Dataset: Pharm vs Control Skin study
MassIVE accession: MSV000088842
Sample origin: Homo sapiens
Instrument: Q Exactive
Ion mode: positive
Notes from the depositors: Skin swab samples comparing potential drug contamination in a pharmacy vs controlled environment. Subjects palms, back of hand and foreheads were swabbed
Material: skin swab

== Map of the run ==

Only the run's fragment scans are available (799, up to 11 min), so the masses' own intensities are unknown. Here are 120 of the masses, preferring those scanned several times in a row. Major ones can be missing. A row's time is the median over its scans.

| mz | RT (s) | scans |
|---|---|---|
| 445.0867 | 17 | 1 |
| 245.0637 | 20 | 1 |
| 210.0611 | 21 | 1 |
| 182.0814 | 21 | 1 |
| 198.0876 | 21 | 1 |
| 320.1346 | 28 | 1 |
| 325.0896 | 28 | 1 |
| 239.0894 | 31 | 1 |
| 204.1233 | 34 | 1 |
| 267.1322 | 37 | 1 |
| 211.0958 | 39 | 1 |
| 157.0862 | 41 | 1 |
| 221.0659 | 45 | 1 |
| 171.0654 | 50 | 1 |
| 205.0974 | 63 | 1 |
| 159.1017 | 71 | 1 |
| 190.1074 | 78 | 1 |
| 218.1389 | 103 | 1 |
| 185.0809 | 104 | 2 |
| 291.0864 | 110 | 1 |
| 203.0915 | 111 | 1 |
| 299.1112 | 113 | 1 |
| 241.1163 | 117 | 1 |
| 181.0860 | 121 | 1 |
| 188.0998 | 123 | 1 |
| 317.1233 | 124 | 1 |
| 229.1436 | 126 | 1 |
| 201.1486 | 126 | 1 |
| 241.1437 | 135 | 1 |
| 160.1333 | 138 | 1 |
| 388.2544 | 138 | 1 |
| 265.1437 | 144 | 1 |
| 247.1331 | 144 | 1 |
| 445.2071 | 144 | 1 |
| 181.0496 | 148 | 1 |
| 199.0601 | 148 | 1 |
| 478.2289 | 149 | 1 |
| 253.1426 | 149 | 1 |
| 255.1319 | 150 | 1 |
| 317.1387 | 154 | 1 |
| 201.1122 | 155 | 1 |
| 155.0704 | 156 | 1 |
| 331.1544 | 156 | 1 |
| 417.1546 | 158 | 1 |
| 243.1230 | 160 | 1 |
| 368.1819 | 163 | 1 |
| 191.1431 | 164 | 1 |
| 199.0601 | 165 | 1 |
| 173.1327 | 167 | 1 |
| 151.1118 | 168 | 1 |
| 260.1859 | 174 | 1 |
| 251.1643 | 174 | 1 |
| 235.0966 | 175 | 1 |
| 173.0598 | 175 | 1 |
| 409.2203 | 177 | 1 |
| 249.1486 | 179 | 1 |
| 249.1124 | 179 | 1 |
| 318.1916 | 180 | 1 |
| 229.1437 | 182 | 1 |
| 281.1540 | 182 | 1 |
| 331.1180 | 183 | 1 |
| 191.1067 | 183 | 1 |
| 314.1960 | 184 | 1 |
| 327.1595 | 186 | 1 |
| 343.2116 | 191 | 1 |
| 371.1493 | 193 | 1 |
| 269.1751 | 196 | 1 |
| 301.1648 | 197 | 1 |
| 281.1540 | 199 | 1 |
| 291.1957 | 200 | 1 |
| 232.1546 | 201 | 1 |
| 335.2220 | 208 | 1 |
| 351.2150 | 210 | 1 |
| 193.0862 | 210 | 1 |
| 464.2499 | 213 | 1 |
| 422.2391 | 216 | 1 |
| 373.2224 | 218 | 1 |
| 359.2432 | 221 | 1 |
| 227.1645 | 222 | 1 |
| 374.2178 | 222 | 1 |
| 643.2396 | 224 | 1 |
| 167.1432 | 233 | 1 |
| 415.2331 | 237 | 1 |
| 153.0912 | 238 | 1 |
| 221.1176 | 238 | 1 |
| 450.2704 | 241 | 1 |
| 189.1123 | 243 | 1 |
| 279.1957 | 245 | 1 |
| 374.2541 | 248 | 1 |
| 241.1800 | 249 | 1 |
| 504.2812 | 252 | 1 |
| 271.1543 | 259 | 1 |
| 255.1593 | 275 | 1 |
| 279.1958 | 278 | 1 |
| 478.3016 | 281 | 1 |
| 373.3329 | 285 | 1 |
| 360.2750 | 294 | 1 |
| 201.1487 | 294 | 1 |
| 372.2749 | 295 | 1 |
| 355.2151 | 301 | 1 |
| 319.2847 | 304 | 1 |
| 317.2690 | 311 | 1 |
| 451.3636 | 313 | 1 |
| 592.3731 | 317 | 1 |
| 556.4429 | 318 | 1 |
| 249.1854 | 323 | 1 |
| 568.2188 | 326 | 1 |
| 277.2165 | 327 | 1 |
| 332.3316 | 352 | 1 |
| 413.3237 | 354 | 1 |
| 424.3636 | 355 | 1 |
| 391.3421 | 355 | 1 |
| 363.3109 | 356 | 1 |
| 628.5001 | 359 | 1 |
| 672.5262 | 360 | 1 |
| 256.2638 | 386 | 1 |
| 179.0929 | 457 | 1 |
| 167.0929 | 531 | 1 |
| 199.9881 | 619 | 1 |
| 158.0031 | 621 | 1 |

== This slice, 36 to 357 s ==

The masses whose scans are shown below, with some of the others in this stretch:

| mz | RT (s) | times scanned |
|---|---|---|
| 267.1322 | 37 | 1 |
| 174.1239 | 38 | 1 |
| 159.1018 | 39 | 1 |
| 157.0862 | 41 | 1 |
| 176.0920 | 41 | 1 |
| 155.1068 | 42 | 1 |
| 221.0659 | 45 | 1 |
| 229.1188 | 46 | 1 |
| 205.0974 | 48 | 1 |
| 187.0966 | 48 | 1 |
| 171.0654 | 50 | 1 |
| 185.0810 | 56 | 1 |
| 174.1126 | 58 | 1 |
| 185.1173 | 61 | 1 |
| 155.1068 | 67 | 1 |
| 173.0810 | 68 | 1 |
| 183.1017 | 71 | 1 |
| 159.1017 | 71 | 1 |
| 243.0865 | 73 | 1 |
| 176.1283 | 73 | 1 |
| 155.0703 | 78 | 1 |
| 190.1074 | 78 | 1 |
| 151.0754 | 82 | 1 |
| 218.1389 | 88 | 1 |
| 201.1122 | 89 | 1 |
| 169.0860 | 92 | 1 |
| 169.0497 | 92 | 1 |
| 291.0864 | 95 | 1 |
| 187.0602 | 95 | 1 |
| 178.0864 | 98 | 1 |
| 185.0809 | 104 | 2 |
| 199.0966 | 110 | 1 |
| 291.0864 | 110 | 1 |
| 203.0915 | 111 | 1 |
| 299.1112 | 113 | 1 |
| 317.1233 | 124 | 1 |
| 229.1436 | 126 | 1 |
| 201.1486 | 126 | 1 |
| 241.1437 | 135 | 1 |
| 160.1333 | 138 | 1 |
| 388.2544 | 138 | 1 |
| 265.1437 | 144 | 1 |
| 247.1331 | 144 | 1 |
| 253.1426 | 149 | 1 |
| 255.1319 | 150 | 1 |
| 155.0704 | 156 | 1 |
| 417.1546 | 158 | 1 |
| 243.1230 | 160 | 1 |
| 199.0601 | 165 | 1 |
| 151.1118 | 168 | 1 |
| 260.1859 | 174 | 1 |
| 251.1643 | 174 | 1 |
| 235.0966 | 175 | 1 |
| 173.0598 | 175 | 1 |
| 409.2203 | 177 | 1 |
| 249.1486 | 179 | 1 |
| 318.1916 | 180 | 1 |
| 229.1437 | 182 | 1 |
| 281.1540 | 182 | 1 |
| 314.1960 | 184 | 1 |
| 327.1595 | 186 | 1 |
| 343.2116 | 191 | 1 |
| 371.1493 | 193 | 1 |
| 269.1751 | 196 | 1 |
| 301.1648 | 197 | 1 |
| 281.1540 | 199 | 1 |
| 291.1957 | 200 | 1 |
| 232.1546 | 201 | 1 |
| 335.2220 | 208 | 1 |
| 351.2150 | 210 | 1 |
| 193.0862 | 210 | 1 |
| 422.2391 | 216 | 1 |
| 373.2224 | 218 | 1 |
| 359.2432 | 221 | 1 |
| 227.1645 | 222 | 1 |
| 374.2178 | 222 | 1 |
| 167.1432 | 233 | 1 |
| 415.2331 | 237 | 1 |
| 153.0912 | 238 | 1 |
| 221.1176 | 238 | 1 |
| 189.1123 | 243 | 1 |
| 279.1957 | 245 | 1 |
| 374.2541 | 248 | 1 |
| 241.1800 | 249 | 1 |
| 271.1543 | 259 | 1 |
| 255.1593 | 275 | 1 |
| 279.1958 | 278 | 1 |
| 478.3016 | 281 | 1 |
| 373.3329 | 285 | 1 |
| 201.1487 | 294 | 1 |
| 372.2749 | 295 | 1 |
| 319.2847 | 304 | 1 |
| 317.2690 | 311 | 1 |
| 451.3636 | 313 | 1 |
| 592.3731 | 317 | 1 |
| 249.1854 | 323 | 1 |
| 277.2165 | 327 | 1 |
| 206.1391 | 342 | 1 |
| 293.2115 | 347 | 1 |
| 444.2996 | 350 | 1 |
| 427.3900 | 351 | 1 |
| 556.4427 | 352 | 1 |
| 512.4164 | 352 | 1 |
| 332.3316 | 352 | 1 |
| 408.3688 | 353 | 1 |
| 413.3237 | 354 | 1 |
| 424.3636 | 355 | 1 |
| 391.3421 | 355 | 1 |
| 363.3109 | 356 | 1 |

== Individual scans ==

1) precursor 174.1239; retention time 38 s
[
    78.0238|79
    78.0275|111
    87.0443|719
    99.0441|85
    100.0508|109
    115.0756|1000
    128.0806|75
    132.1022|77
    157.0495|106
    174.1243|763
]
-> Ion C7H16N3O2+, likely [M+H]+ of C7H15N3O2; structure open. Estimated probability 0.97.
Annotated peaks:
- 87.0443 C4H7O2+ (C3H9N3 lost)
- 99.0441 C5H7O2+ (C2H9N3 lost)
- 100.0508 C3H6N3O+ (C4H10O lost)
- 115.0756 C6H11O2+ (CH5N3 lost)
- 132.1022 C6H14NO2+ (CH2N2 lost)
- 174.1243 C7H16N3O2+ precursor
Candidates for C7H15N3O2 [M+H]+, with the chance of each:
- ethyl 4-(diaminomethylideneamino)butanoate, CCOC(=O)CCCNC(=N)N (in silico), p=0.17
- none of these, p=0.83

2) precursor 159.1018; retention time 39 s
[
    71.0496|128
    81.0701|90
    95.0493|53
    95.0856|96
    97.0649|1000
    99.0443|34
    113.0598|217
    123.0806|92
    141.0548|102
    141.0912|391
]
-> Ion C8H15O3+, likely [M+H]+ of C8H14O3; structure open. Estimated probability 0.87.
Annotated peaks:
- 71.0496 C4H7O+ (C4H8O2 lost)
- 81.0701 C6H9+ (C2H6O3 lost)
- 95.0493 C6H7O+
- 95.0856 C7H11+ (CH2O2 + H2O lost)
- 97.0649 C6H9O+ (C2H6O2 lost)
- 113.0598 C6H9O2+ (C2H6O lost)
- 141.0912 C8H13O2+ (H2O lost)
Candidates for C8H14O3 [M+H]+, with the chance of each:
- 7-keto-n-caprylic acid, CC(=O)CCCCCC(=O)O, p=0.10
- 3-(oxan-3-yl)propanoic acid, O=C(O)CCC1CCCOC1, p=0.06
- 2-(2,5-dimethyloxolan-3-yl)acetic acid, CC1CC(CC(=O)O)C(C)O1, p=0.04
- none of these, p=0.80

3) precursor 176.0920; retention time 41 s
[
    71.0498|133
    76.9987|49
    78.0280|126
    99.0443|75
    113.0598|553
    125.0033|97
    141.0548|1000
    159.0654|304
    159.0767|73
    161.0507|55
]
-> Ion C7H14NO4+, likely [M+NH4]+ of C7H10O4; structure open. Estimated probability 0.93.
Annotated peaks:
- 71.0498 C4H7O+
- 99.0443 C5H7O2+ (C2H7NO2 lost)
- 113.0598 C6H9O2+ (CH5NO2 lost)
- 141.0548 C7H9O3+ (H2O + NH3 lost)
- 159.0654 C7H11O4+ (NH3 lost)

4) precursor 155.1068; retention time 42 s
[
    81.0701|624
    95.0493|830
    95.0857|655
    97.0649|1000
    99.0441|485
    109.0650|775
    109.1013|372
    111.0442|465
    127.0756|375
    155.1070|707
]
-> Ion C9H15O2+, likely [M+H]+ of C9H14O2; structure open. Estimated probability 0.82.
Annotated peaks:
- 81.0701 C6H9+ (C3H6O2 lost)
- 95.0493 C6H7O+ (C3H8O lost)
- 95.0857 C7H11+ (C2H4O2 lost)
- 97.0649 C6H9O+ (C3H6O lost)
- 99.0441 C5H7O2+ (C4H8 lost)
- 109.0650 C7H9O+ (C2H6O lost)
- 109.1013 C8H13+ (CH2O2 lost)
- 111.0442 C6H7O2+ (C3H8 lost)
- 127.0756 C7H11O2+ (C2H4 lost)
- 155.1070 C9H15O2+ precursor

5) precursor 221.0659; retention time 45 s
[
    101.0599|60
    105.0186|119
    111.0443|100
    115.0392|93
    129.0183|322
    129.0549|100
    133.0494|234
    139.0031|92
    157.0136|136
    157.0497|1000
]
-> Ion C8H13O7+, likely [M+H]+ of C8H12O7; structure open. Estimated probability 1.00. Likely class: Carboxylic acids and derivatives.
Annotated peaks:
- 101.0599 C5H9O2+
- 105.0186 C3H5O4+
- 111.0443 C6H7O2+
- 115.0392 C5H7O3+
- 129.0183 C5H5O4+ (C3H8O3 lost)
- 129.0549 C6H9O3+ (C2H4O4 lost)
- 133.0494 C5H9O4+ (C3H4O3 lost)
- 157.0136 C6H5O5+
- 157.0497 C7H9O4+ (CH2O2 + H2O lost)
Candidates for C8H12O7 [M+H]+, with the chance of each:
- 2-(2-ethoxy-2-oxoethyl)-2-hydroxybutanedioic acid, CCOC(=O)CC(O)(CC(=O)O)C(=O)O, p=0.07
- 2-ethoxypropane-1,2,3-tricarboxylic acid, CCOC(CC(=O)O)(CC(=O)O)C(=O)O, p=0.03
- 3-ethoxycarbonyl-3-hydroxypentanedioic acid, CCOC(=O)C(O)(CC(=O)O)CC(=O)O, p=0.03
- none of these, p=0.87

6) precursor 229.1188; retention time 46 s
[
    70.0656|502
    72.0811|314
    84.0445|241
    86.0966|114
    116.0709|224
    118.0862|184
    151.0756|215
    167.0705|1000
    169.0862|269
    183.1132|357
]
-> Ion C10H17N2O4+, likely [M+H]+ of C10H16N2O4; structure open. Estimated probability 0.93.
Annotated peaks:
- 70.0656 C4H8N+
- 72.0811 C4H10N+
- 84.0445 C4H6NO+
- 86.0966 C5H12N+
- 116.0709 C5H10NO2+
- 118.0862 C5H12NO2+
- 151.0756 C9H11O2+ (CH6N2O2 lost)
- 167.0705 C9H11O3+ (CH6N2O lost)
- 169.0862 C9H13O3+ (CH4N2O lost)
- 183.1132 C9H15N2O2+ (CH2O2 lost)

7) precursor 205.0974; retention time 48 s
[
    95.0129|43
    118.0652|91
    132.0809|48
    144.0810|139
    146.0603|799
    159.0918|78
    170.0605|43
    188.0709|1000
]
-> [M+H]+ of Tryptophan (C11H12N2O2); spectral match. NC(Cc1c[nH]c2ccccc12)C(=O)O Alternative with the same formula: O=C(O)CNCc1c[nH]c2ccccc12.
Annotated peaks:
- 118.0652 C8H8N+ (C3H5NO2 lost)
- 132.0809 C9H10N+ (C2H3NO2 lost)
- 144.0810 C10H10N+ (CH3NO2 lost)
- 146.0603 C9H8NO+ (C2H5NO lost)
- 159.0918 C10H11N2+ (CH2O2 lost)
- 170.0605 C11H8NO+ (H2O + NH3 lost)
- 188.0709 C11H10NO2+ (NH3 lost)

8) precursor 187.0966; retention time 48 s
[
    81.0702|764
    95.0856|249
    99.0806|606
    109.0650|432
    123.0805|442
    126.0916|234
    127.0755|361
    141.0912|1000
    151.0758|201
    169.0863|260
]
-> Ion C9H15O4+, likely [M+H]+ of C9H14O4; structure open. Estimated probability 0.96.
Annotated peaks:
- 81.0702 C6H9+
- 95.0856 C7H11+ (C2H4O4 lost)
- 99.0806 C6H11O+ (C3H4O3 lost)
- 109.0650 C7H9O+ (C2H6O3 lost)
- 127.0755 C7H11O2+ (C2H4O2 lost)
- 141.0912 C8H13O2+ (CH2O2 lost)
- 151.0758 C9H11O2+ (2 H2O lost)
- 169.0863 C9H13O3+ (H2O lost)

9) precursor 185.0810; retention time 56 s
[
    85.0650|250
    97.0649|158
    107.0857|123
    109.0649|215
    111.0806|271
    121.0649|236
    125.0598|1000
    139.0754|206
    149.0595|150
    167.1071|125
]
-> Ion C9H13O4+, likely [M+H]+ of C9H12O4; structure open. Estimated probability 0.86.
Annotated peaks:
- 85.0650 C5H9O+
- 97.0649 C6H9O+ (C3H4O3 lost)
- 107.0857 C8H11+ (CH2O4 lost)
- 109.0649 C7H9O+ (C2H4O3 lost)
- 111.0806 C7H11O+ (C2H2O3 lost)
- 121.0649 C8H9O+ (CH2O2 + H2O lost)
- 125.0598 C7H9O2+ (C2H4O2 lost)
- 139.0754 C8H11O2+ (CH2O2 lost)
- 149.0595 C9H9O2+ (2 H2O lost)

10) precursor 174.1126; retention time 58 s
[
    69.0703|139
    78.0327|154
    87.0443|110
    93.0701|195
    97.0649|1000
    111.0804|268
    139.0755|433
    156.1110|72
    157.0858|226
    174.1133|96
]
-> Ion C8H16NO3+, likely [M+NH4]+ of C8H12O3; structure open. Estimated probability 0.93.
Annotated peaks:
- 69.0703 C5H9+
- 87.0443 C4H7O2+ (C4H9NO lost)
- 93.0701 C7H9+
- 97.0649 C6H9O+ (C2H7NO2 lost)
- 111.0804 C7H11O+ (CH5NO2 lost)
- 139.0755 C8H11O2+ (H2O + NH3 lost)
- 157.0858 C8H13O3+ (NH3 lost)
- 174.1133 C8H16NO3+ precursor

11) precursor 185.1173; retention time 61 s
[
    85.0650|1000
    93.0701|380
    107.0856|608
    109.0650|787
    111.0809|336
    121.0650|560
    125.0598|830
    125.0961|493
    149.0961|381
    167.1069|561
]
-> Ion C10H17O3+, likely [M+H]+ of C10H16O3; structure open. Estimated probability 0.87.
Annotated peaks:
- 85.0650 C5H9O+
- 93.0701 C7H9+ (C3H8O3 lost)
- 107.0856 C8H11+ (C2H6O3 lost)
- 109.0650 C7H9O+ (C3H8O2 lost)
- 111.0809 C7H11O+ (C3H6O2 lost)
- 121.0650 C8H9O+
- 125.0598 C7H9O2+ (C3H8O lost)
- 125.0961 C8H13O+ (C2H4O2 lost)
- 149.0961 C10H13O+ (2 H2O lost)
- 167.1069 C10H15O2+ (H2O lost)
Candidates for C10H16O3 [M+H]+, with the chance of each:
- 3-isopropenyl-6-oxoheptanoic acid, C=C(C)C(CCC(C)=O)CC(=O)O, p=0.14
- none of these, p=0.86

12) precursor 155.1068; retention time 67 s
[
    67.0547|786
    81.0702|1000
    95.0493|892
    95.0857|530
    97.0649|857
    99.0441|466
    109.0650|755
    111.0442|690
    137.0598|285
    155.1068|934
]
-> Ion formula C9H15O2+; adduct and structure open. Estimated probability 1.00.
Annotated peaks:
- 67.0547 C5H7+ (C4H8O2 lost)
- 81.0702 C6H9+ (C3H6O2 lost)
- 95.0493 C6H7O+ (C3H8O lost)
- 95.0857 C7H11+ (C2H4O2 lost)
- 97.0649 C6H9O+ (C3H6O lost)
- 99.0441 C5H7O2+ (C4H8 lost)
- 109.0650 C7H9O+ (C2H6O lost)
- 111.0442 C6H7O2+ (C3H8 lost)
- 155.1068 C9H15O2+ precursor

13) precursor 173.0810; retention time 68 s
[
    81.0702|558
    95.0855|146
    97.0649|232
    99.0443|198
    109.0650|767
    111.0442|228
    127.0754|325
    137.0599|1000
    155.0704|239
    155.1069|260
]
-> Ion formula C8H13O4+; adduct and structure open. Estimated probability 1.00.
Annotated peaks:
- 81.0702 C6H9+ (C2H4O4 lost)
- 95.0855 C7H11+ (CH2O4 lost)
- 97.0649 C6H9O+ (C2H4O3 lost)
- 99.0443 C5H7O2+ (C3H6O2 lost)
- 109.0650 C7H9O+ (CH2O2 + H2O lost)
- 111.0442 C6H7O2+ (C2H6O2 lost)
- 127.0754 C7H11O2+ (CH2O2 lost)
- 137.0599 C8H9O2+ (2 H2O lost)
- 155.0704 C8H11O3+ (H2O lost)

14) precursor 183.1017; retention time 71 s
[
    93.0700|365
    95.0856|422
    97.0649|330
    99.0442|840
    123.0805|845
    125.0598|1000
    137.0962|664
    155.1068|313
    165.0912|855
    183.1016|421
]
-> Ion formula C10H15O3+; adduct and structure open. Estimated probability 1.00.
Annotated peaks:
- 93.0700 C7H9+ (C3H6O3 lost)
- 95.0856 C7H11+ (C3H4O3 lost)
- 97.0649 C6H9O+ (C4H6O2 lost)
- 99.0442 C5H7O2+ (C5H8O lost)
- 125.0598 C7H9O2+ (C3H6O lost)
- 137.0962 C9H13O+ (CH2O2 lost)
- 155.1068 C9H15O2+ (CO lost)
- 165.0912 C10H13O2+ (H2O lost)
- 183.1016 C10H15O3+ precursor

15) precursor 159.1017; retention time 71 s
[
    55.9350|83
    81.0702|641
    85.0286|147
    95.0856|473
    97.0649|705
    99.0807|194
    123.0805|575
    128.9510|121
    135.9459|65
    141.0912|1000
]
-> Ion C8H15O3+, likely [M+H]+ of C8H14O3; structure open. Estimated probability 0.93.
Annotated peaks:
- 81.0702 C6H9+ (C2H6O3 lost)
- 85.0286 C4H5O2+ (C4H10O lost)
- 95.0856 C7H11+ (CH2O2 + H2O lost)
- 97.0649 C6H9O+ (C2H6O2 lost)
- 99.0807 C6H11O+ (C2H4O2 lost)
- 141.0912 C8H13O2+ (H2O lost)

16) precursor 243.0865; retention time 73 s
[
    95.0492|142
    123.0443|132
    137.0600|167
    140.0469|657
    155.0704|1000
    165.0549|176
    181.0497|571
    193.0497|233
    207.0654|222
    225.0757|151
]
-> Ion C11H15O6+, likely [M+H]+ of C11H14O6; structure open. Estimated probability 0.99. Likely class: Organooxygen compounds.
Annotated peaks:
- 95.0492 C6H7O+
- 123.0443 C7H7O2+
- 137.0600 C8H9O2+
- 140.0469 C7H8O3+•
- 155.0704 C8H11O3+ (C3H4O3 lost)
- 165.0549 C9H9O3+ (C2H6O3 lost)
- 181.0497 C9H9O4+ (C2H6O2 lost)
- 193.0497 C10H9O4+
- 207.0654 C11H11O4+ (2 H2O lost)
- 225.0757 C11H13O5+ (H2O lost)
Candidates for C11H14O6 [M+H]+, with the chance of each:
- 2,3-dihydroxy-1-(4-hydroxy-3,5-dimethoxyphenyl)propan-1-one, COc1cc(C(=O)C(O)CO)cc(OC)c1O, p=0.48
- methyl 2-hydroxy-2-(4-hydroxy-3,5-dimethoxyphenyl)acetate, COC(=O)C(O)c1cc(OC)c(O)c(OC)c1, p=0.04
- none of these, p=0.48

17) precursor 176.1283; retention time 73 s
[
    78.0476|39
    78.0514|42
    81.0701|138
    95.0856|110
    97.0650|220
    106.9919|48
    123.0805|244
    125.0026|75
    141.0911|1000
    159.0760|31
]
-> Elutes with scan 15, and the two masses fit one molecule, C8H14O3, as [M+H]+ there and [M+NH4]+ here. So this ion is probably C8H18NO3+.
Annotated peaks:
- 81.0701 C6H9+
- 95.0856 C7H11+
- 97.0650 C6H9O+
- 141.0911 C8H13O2+ (H2O + NH3 lost)

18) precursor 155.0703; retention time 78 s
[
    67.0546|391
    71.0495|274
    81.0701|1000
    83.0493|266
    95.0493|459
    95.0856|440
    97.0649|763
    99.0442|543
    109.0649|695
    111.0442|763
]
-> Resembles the [M+H]+ spectrum of 2-(hydroxymethyl)benzoic acid (O=C(O)c1ccccc1CO, m/z 153.0546); the precursor differs by +H2. (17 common, 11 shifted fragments) Likely C8H10O3, observed as [M+H]+. Probably two more hydrogens (a reduced form); the site is not known. The scaffold is a hypothesis.
Annotated peaks:
- 67.0546 C5H7+ (C3H4O3 lost)
- 71.0495 C4H7O+ (C4H4O2 lost)
- 81.0701 C6H9+ (C2H2O3 lost)
- 83.0493 C5H7O+ (C3H4O2 lost)
- 95.0493 C6H7O+ (C2H4O2 lost)
- 97.0649 C6H9O+ (C2H2O2 lost)
- 99.0442 C5H7O2+ (C3H4O lost)
- 109.0649 C7H9O+ (CH2O2 lost)
- 111.0442 C6H7O2+ (C2H4O lost)

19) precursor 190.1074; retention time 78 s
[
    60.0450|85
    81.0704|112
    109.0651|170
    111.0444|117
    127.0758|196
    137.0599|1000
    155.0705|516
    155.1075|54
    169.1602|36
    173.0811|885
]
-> Ion formula C8H16NO4+; adduct and structure open. Estimated probability 1.00.
Annotated peaks:
- 81.0704 C6H9+
- 109.0651 C7H9O+
- 111.0444 C6H7O2+
- 127.0758 C7H11O2+ (CH5NO2 lost)
- 137.0599 C8H9O2+ (2 H2O + NH3 lost)
- 155.0705 C8H11O3+ (H2O + NH3 lost)
- 173.0811 C8H13O4+ (NH3 lost)

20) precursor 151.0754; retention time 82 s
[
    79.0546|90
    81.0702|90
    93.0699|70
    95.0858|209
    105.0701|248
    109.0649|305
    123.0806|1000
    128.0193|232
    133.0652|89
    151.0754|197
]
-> Ion formula C9H11O2+; adduct and structure open. Estimated probability 1.00.
Annotated peaks:
- 79.0546 C6H7+ (C3H4O2 lost)
- 81.0702 C6H9+ (C3H2O2 lost)
- 93.0699 C7H9+ (C2H2O2 lost)
- 95.0858 C7H11+ (C2O2 lost)
- 105.0701 C8H9+ (CH2O2 lost)
- 109.0649 C7H9O+ (C2H2O lost)
- 133.0652 C9H9O+ (H2O lost)
- 151.0754 C9H11O2+ precursor
Candidates for C9H12O3 [M+H-H2O]+, with the chance of each:
- 4-(cyclopenten-1-yl)-4-oxobutanoic acid, O=C(O)CCC(=O)C1=CCCC1, p=0.12
- 3-(4-oxocyclohex-2-en-1-yl)propanoic acid, O=C(O)CCC1C=CC(=O)CC1, p=0.08
- none of these, p=0.80

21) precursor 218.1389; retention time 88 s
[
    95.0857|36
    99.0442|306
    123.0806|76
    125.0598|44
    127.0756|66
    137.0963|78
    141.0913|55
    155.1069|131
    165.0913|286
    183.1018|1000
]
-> Ion C10H20NO4+, likely [M+NH4]+ of C10H16O4; structure open. Estimated probability 0.99.
Annotated peaks:
- 99.0442 C5H7O2+
- 125.0598 C7H9O2+
- 127.0756 C7H11O2+ (C3H9NO2 lost)
- 137.0963 C9H13O+
- 141.0913 C8H13O2+ (C2H7NO2 lost)
- 155.1069 C9H15O2+ (CH5NO2 lost)
- 165.0913 C10H13O2+ (2 H2O + NH3 lost)
- 183.1018 C10H15O3+ (H2O + NH3 lost)
Candidates for C10H16O4 [M+NH4]+, with the chance of each:
- 6,9-dioxo-decanoic acid, CC(=O)CCC(=O)CCCCC(=O)O, p=0.22
- none of these, p=0.78

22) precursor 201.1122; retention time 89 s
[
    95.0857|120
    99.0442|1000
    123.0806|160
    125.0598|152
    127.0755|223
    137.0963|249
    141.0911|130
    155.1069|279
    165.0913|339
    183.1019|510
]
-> Appears at about the same time as scan 21, and the two masses fit one molecule, C10H16O4, as [M+NH4]+ there and [M+H]+ here. The ion is then C10H17O4+.
Annotated peaks:
- 95.0857 C7H11+
- 99.0442 C5H7O2+
- 125.0598 C7H9O2+ (C3H8O2 lost)
- 127.0755 C7H11O2+ (C3H6O2 lost)
- 137.0963 C9H13O+ (CH2O2 + H2O lost)
- 141.0911 C8H13O2+ (C2H4O2 lost)
- 155.1069 C9H15O2+ (CH2O2 lost)
- 165.0913 C10H13O2+ (2 H2O lost)
- 183.1019 C10H15O3+ (H2O lost)
Candidates for C10H16O4 [M+H]+, with the chance of each:
- 6,9-dioxo-decanoic acid, CC(=O)CCC(=O)CCCCC(=O)O, p=0.31
- none of these, p=0.69

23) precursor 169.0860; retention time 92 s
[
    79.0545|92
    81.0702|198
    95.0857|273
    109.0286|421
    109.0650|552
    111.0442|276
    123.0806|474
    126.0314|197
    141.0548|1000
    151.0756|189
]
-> Ion formula C9H13O3+; adduct and structure open. Estimated probability 1.00.
Annotated peaks:
- 79.0545 C6H7+ (C3H6O3 lost)
- 81.0702 C6H9+ (C3H4O3 lost)
- 95.0857 C7H11+ (C2H2O3 lost)
- 109.0286 C6H5O2+ (C3H8O lost)
- 109.0650 C7H9O+ (C2H4O2 lost)
- 111.0442 C6H7O2+ (C3H6O lost)
- 126.0314 C6H6O3+•
- 141.0548 C7H9O3+ (C2H4 lost)
- 151.0756 C9H11O2+ (H2O lost)

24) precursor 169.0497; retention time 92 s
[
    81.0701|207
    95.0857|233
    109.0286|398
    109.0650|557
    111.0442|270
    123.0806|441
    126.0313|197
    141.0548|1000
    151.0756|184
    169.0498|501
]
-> Ion C8H9O4+, likely [M+H]+ of C8H8O4; structure open. Estimated probability 0.97.
Annotated peaks:
- 81.0701 C6H9+ (C2O4 lost)
- 109.0286 C6H5O2+ (C2H4O2 lost)
- 111.0442 C6H7O2+ (C2H2O2 lost)
- 126.0313 C6H6O3+•
- 141.0548 C7H9O3+ (CO lost)
- 169.0498 C8H9O4+ precursor
Candidates for C8H8O4 [M+H]+, with the chance of each:
- 2,6-Dimethoxyquinone, COC1=CC(=O)C=C(OC)C1=O, p=0.18
- 2,5-Dimethoxy-1,4-benzoquinone, COC1=CC(=O)C(OC)=CC1=O, p=0.14
- 4,5-dimethoxycyclohexa-3,5-diene-1,2-dione, COC1=CC(=O)C(=O)C=C1OC, p=0.05
- 3,5-dimethoxycyclohexa-3,5-diene-1,2-dione, COC1=CC(=O)C(=O)C(OC)=C1, p=0.04
- none of these, p=0.59

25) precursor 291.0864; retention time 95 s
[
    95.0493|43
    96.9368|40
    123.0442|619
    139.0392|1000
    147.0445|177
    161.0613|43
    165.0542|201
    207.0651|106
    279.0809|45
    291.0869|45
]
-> C15H14O6, seen as [M+H]+. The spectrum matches epicatechin, Oc1cc(O)c2c(c1)OC(c1ccc(O)c(O)c1)C(O)C2 (MSI level 2). The isomer 3`,4,4`,5,7-Pentahydroxyflavan (Oc1cc(O)c2c(c1)OC(c1ccc(O)c(O)c1)CC2O) fits about as well.
Annotated peaks:
- 95.0493 C6H7O+
- 123.0442 C7H7O2+
- 139.0392 C7H7O3+
- 147.0445 C9H7O2+
- 165.0542 C9H9O3+
- 207.0651 C11H11O4+ (C4H4O2 lost)
- 291.0869 C15H15O6+ precursor

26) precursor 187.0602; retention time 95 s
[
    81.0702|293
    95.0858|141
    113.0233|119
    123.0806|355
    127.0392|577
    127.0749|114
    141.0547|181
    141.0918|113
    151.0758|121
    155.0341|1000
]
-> Ion C8H11O5+, likely [M+H]+ of C8H10O5; structure open. Estimated probability 0.83.
Annotated peaks:
- 81.0702 C6H9+
- 113.0233 C5H5O3+ (C3H6O2 lost)
- 127.0392 C6H7O3+ (C2H4O2 lost)
- 141.0547 C7H9O3+ (CH2O2 lost)
- 155.0341 C7H7O4+ (CH4O lost)
Candidates for C8H10O5 [M+H]+, with the chance of each:
- methyl 2-(3-methoxy-5-oxo-2H-furan-2-yl)acetate, COC(=O)CC1OC(=O)C=C1OC, p=0.18
- none of these, p=0.82

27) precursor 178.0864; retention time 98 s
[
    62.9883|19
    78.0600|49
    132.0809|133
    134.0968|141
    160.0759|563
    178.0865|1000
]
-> Ion C10H12NO2+, likely [M+H]+ of C10H11NO2; structure open. Estimated probability 0.92.
Annotated peaks:
- 132.0809 C9H10N+ (CH2O2 lost)
- 134.0968 C9H12N+ (CO2 lost)
- 160.0759 C10H10NO+ (H2O lost)
- 178.0865 C10H12NO2+ precursor
Candidates for C10H11NO2 [M+H]+, with the chance of each:
- CC1CCc2c(C(=O)O)cncc21, p=0.07
- CC(=Cc1cc(C)ccn1)C(=O)O (in silico), p=0.03
- O=C(O)c1cc2c([nH]1)C1CCC2C1, p=0.03
- none of these, p=0.87

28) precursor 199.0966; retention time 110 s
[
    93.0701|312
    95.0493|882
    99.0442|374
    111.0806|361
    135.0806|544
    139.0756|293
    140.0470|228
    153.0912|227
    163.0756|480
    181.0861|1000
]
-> Ion C10H15O4+, likely [M+H]+ of C10H14O4; structure open. Estimated probability 0.86.
Annotated peaks:
- 93.0701 C7H9+
- 95.0493 C6H7O+
- 99.0442 C5H7O2+
- 111.0806 C7H11O+ (C3H4O3 lost)
- 135.0806 C9H11O+ (CH2O2 + H2O lost)
- 139.0756 C8H11O2+ (C2H4O2 lost)
- 140.0470 C7H8O3+•
- 153.0912 C9H13O2+ (CH2O2 lost)
- 163.0756 C10H11O2+ (2 H2O lost)
- 181.0861 C10H13O3+ (H2O lost)

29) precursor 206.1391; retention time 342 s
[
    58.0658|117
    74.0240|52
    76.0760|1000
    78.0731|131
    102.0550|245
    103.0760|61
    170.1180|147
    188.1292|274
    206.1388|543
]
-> Level 2: Dexpanthenol | C9H19NO4 | [M+H]+ | CC(C)(CO)C(O)C(=O)NCCCO No standard was run, so an isomer is possible.
Annotated peaks:
- 58.0658 C3H8N+
- 74.0240 C2H4NO2+
- 76.0760 C3H10NO+
- 102.0550 C4H8NO2+
- 103.0760 C5H11O2+
- 170.1180 C9H16NO2+ (2 H2O lost)
- 188.1292 C9H18NO3+ (H2O lost)
- 206.1388 C9H20NO4+ precursor

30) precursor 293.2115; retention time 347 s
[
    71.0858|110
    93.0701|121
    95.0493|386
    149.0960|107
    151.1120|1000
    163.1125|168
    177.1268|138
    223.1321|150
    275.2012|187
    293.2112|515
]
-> Ion formula C18H29O3+; adduct and structure open. Estimated probability 1.00.
Annotated peaks:
- 71.0858 C5H11+
- 93.0701 C7H9+
- 95.0493 C6H7O+
- 149.0960 C10H13O+
- 151.1120 C10H15O+
- 163.1125 C11H15O+
- 177.1268 C12H17O+
- 275.2012 C18H27O2+ (H2O lost)
- 293.2112 C18H29O3+ precursor

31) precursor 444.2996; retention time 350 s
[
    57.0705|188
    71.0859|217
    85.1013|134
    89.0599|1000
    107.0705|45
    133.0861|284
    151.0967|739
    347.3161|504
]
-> [M+NH4]+ of C20H42O7S; probably 2-[2-(2-tetradecoxyethoxy)ethoxy]ethyl hydrogen sulfate, CCCCCCCCCCCCCCOCCOCCOCCOS(=O)(=O)O or a near isomer. Estimated probability 0.71. Likely class: Organic sulfuric acids and derivatives.
Annotated peaks:
- 57.0705 C4H9+
- 71.0859 C5H11+
- 85.1013 C6H13+
- 89.0599 C4H9O2+
- 107.0705 C4H11O3+
- 133.0861 C6H13O3+
- 151.0967 C6H15O4+
- 347.3161 C20H43O4+ (H3NO3S lost)

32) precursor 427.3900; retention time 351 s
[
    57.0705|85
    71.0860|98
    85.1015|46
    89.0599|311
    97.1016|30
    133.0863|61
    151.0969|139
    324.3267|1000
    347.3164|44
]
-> [M+H]+ of C25H50N2O3; a weak lead is carboxymethyl-dimethyl-[3-(octadecanoylamino)propyl]azanium, CCCCCCCCCCCCCCCCCC(=O)NCCC[N+](C)(C)CC(=O)[O-] or something close to it. Estimated probability 0.66. Likely class: Carboxylic acids and derivatives.
Annotated peaks:
- 57.0705 C4H9+
- 71.0860 C5H11+
- 85.1015 C6H13+
- 324.3267 C21H42NO+

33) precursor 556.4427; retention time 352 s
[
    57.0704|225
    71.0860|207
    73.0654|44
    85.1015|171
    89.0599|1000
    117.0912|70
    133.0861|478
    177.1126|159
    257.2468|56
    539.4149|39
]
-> [M+NH4]+ of C28H58O9; probably Octaethylene glycol monododecyl ether, CCCCCCCCCCCCOCCOCCOCCOCCOCCOCCOCCOCCO or a near isomer. Estimated probability 0.74.
Annotated peaks:
- 57.0704 C4H9+
- 71.0860 C5H11+
- 73.0654 C4H9O+
- 85.1015 C6H13+
- 89.0599 C4H9O2+
- 117.0912 C6H13O2+
- 133.0861 C6H13O3+
- 177.1126 C8H17O4+

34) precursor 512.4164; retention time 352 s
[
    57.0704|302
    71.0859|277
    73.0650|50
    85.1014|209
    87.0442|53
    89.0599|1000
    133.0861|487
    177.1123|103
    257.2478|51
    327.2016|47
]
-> [M+NH4]+ of C26H54O8; a weak lead is Dodecylheptaglycol, CCCCCCCCCCCCOCCOCCOCCOCCOCCOCCOCCO or something close to it. Estimated probability 0.54.
Annotated peaks:
- 57.0704 C4H9+
- 71.0859 C5H11+
- 73.0650 C4H9O+
- 85.1014 C6H13+
- 87.0442 C4H7O2+
- 89.0599 C4H9O2+
- 133.0861 C6H13O3+
- 177.1123 C8H17O4+
- 257.2478 C16H33O2+
- 327.2016 C14H31O8+

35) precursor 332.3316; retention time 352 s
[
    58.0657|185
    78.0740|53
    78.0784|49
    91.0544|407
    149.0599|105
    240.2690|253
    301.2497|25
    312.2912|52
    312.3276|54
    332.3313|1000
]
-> [M]+ of C23H42N; a weak lead is dodecyl-[(4-ethylphenyl)methyl]-dimethylazanium, CCCCCCCCCCCC[N+](C)(C)Cc1ccc(CC)cc1 or something close to it. This scan alone may not settle the call. Estimated probability 0.67.
Annotated peaks:
- 58.0657 C3H8N+
- 91.0544 C7H7+
- 240.2690 C16H34N+ (C7H8 lost)
- 332.3313 C23H42N+ precursor

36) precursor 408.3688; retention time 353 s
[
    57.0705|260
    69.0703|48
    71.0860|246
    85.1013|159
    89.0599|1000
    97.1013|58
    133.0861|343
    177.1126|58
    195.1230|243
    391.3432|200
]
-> [M+NH4]+ of C22H46O5; a weak lead is 2-[2-[2-(2-tetradecoxyethoxy)ethoxy]ethoxy]ethanol, CCCCCCCCCCCCCCOCCOCCOCCOCCO or something close to it. Estimated probability 0.69. Likely class: Organooxygen compounds.
Annotated peaks:
- 57.0705 C4H9+
- 69.0703 C5H9+
- 71.0860 C5H11+
- 85.1013 C6H13+
- 97.1013 C7H13+
- 195.1230 C8H19O5+
- 391.3432 C22H47O5+ (NH3 lost)

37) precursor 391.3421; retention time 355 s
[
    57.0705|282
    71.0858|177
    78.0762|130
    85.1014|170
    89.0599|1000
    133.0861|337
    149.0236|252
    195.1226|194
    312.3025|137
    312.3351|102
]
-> Comes out with scan 36, and the two masses fit one molecule, C22H46O5, as [M+NH4]+ there and [M+H]+ here. [M+H]+ of C22H46O5; a weak lead is 2-[2-[2-(2-tetradecoxyethoxy)ethoxy]ethoxy]ethanol, CCCCCCCCCCCCCCOCCOCCOCCOCCO or something close to it. Estimated probability 0.62.
Annotated peaks:
- 57.0705 C4H9+
- 71.0858 C5H11+
- 85.1014 C6H13+
- 195.1226 C8H19O5+

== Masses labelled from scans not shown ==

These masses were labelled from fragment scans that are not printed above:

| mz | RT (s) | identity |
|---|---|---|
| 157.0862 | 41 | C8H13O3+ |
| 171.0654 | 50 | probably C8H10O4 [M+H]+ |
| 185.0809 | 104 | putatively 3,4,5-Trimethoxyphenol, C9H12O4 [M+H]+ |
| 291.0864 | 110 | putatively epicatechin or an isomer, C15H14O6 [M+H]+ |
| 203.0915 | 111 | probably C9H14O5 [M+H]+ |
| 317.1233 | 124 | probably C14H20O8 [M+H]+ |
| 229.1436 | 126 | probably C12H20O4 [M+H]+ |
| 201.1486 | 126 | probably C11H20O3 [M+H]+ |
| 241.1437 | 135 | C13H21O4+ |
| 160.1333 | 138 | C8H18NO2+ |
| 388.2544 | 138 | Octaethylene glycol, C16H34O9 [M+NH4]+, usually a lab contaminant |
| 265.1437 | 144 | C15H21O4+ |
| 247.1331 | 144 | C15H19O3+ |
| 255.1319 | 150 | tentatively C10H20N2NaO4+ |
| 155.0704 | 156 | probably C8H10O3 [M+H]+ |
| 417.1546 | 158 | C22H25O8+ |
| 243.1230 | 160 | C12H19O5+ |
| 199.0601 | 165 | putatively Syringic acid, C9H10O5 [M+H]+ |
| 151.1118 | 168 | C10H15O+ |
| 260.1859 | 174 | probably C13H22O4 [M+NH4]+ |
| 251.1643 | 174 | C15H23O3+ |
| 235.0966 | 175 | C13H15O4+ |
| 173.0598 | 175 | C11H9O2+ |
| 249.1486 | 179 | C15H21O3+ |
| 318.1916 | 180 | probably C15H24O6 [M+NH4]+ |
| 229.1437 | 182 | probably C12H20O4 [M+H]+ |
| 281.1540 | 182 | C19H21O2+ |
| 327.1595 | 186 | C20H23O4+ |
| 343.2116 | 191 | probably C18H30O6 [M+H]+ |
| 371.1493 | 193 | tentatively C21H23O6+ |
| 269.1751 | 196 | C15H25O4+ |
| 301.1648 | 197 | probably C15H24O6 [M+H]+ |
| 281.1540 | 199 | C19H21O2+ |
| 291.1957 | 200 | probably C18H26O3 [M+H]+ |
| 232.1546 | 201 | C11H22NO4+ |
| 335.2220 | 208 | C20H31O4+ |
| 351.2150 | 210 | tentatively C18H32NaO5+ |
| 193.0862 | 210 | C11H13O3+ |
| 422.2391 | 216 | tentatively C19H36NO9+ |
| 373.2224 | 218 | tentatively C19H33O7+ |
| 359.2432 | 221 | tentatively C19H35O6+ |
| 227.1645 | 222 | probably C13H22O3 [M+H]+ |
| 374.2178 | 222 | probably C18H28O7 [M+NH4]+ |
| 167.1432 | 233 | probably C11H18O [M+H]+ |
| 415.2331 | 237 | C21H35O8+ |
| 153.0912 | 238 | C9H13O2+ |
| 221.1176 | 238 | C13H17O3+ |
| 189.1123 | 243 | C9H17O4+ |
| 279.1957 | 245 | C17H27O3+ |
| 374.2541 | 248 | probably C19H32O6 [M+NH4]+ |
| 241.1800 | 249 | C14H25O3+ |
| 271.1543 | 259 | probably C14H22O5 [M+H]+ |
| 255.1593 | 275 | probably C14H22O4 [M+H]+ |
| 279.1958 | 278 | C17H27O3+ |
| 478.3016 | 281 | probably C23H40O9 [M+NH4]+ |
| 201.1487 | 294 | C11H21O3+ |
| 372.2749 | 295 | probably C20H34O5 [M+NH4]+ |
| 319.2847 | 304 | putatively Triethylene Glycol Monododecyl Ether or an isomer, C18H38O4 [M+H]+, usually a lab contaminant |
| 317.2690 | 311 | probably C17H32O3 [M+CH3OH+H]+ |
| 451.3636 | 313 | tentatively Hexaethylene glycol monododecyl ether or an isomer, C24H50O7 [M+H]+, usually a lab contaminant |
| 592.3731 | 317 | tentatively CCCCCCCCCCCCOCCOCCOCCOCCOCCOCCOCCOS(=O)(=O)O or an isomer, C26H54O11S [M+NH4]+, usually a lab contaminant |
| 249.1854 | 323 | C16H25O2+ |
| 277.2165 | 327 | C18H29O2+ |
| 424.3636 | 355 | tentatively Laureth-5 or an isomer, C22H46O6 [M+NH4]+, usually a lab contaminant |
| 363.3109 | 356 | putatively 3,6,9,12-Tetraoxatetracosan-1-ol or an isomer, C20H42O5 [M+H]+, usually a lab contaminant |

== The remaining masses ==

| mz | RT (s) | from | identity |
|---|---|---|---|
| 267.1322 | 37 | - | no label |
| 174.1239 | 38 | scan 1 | probably C7H15N3O2 [M+H]+ |
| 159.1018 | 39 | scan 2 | probably C8H14O3 [M+H]+ |
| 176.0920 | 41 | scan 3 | probably C7H10O4 [M+NH4]+ |
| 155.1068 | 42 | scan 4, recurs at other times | probably C9H14O2 [M+H]+ (perhaps background, or a peak's tail) |
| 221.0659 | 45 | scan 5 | probably C8H12O7 [M+H]+ |
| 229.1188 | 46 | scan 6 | probably C10H16N2O4 [M+H]+ |
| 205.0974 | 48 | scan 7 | putatively Tryptophan or an isomer, C11H12N2O2 [M+H]+ |
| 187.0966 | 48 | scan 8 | probably C9H14O4 [M+H]+ |
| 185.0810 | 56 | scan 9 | probably C9H12O4 [M+H]+ |
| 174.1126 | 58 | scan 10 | probably C8H12O3 [M+NH4]+ |
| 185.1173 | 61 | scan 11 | probably C10H16O3 [M+H]+ |
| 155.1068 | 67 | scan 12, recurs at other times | C9H15O2+ (perhaps background, or a peak's tail) |
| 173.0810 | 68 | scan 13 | C8H13O4+ |
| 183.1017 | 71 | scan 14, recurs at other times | C10H15O3+ (perhaps background, or a peak's tail) |
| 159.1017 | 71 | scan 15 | probably C8H14O3 [M+H]+ |
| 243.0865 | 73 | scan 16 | probably C11H14O6 [M+H]+ |
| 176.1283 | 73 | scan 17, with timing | probably [M+NH4]+ of the molecule that gives 159.1017 (C8H14O3) |
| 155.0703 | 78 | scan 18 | probably C8H10O3 [M+H]+ |
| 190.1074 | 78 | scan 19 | C8H16NO4+ |
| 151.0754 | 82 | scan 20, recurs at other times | C9H11O2+ (perhaps background, or a peak's tail) |
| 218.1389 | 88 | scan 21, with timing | probably [M+NH4]+ of the molecule that gives 201.1122 (C10H16O4) |
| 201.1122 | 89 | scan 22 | probably C10H16O4 [M+H]+ |
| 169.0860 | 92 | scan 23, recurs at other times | C9H13O3+ (perhaps background, or a peak's tail) |
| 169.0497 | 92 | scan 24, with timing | probably [M+H-H2O]+ of the molecule that gives 187.0602 (C8H10O5) |
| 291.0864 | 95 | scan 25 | putatively epicatechin or an isomer, C15H14O6 [M+H]+ |
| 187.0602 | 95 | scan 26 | probably C8H10O5 [M+H]+ |
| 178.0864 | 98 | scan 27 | probably C10H11NO2 [M+H]+ |
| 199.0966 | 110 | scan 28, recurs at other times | probably C10H14O4 [M+H]+ (perhaps background, or a peak's tail) |
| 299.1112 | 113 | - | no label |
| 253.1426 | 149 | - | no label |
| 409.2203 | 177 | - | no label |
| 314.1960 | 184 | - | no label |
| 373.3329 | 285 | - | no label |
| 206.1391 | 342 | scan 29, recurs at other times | putatively Dexpanthenol, C9H19NO4 [M+H]+ (perhaps background, or a peak's tail) |
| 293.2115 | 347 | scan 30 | C18H29O3+ |
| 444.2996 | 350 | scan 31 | likely 2-[2-(2-tetradecoxyethoxy)ethoxy]ethyl hydrogen sulfate or an isomer, C20H42O7S [M+NH4]+, usually a lab contaminant |
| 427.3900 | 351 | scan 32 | tentatively carboxymethyl-dimethyl-[3-(octadecanoylamino)propyl]azanium or an isomer, C25H50N2O3 [M+H]+, usually a lab contaminant |
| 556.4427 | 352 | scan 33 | likely Octaethylene glycol monododecyl ether or an isomer, C28H58O9 [M+NH4]+, usually a lab contaminant |
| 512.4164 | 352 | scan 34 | tentatively Dodecylheptaglycol or an isomer, C26H54O8 [M+NH4]+, usually a lab contaminant |
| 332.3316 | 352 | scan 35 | tentatively dodecyl-[(4-ethylphenyl)methyl]-dimethylazanium or an isomer, C23H42N [M]+, usually a lab contaminant |
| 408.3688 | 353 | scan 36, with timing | probably [M+NH4]+ of the molecule that gives 391.3421 (C22H46O5), usually a lab contaminant |
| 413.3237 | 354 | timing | probably [M+Na]+ of the molecule that gives 391.3421 (C22H46O5), usually a lab contaminant |
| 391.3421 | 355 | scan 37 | tentatively 2-[2-[2-(2-tetradecoxyethoxy)ethoxy]ethoxy]ethanol or an isomer, C22H46O5 [M+H]+, usually a lab contaminant |

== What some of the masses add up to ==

- At 71 s, 2 masses probably come from one molecule, C8H14O3: 159.1017 [M+H]+ and 176.1283 [M+NH4]+.
- At 89 s, 2 masses probably come from one molecule, C10H16O4: 201.1122 [M+H]+ and 218.1389 [M+NH4]+.
- At 95 s, 2 masses probably come from one molecule, C8H10O5: 187.0602 [M+H]+ and 169.0497 [M+H-H2O]+.
- At 355 s, 3 masses probably come from one molecule, tentatively 2-[2-[2-(2-tetradecoxyethoxy)ethoxy]ethoxy]ethanol or an isomer (C22H46O5), usually a lab contaminant: 391.3421 [M+H]+, 413.3237 [M+Na]+ and 408.3688 [M+NH4]+.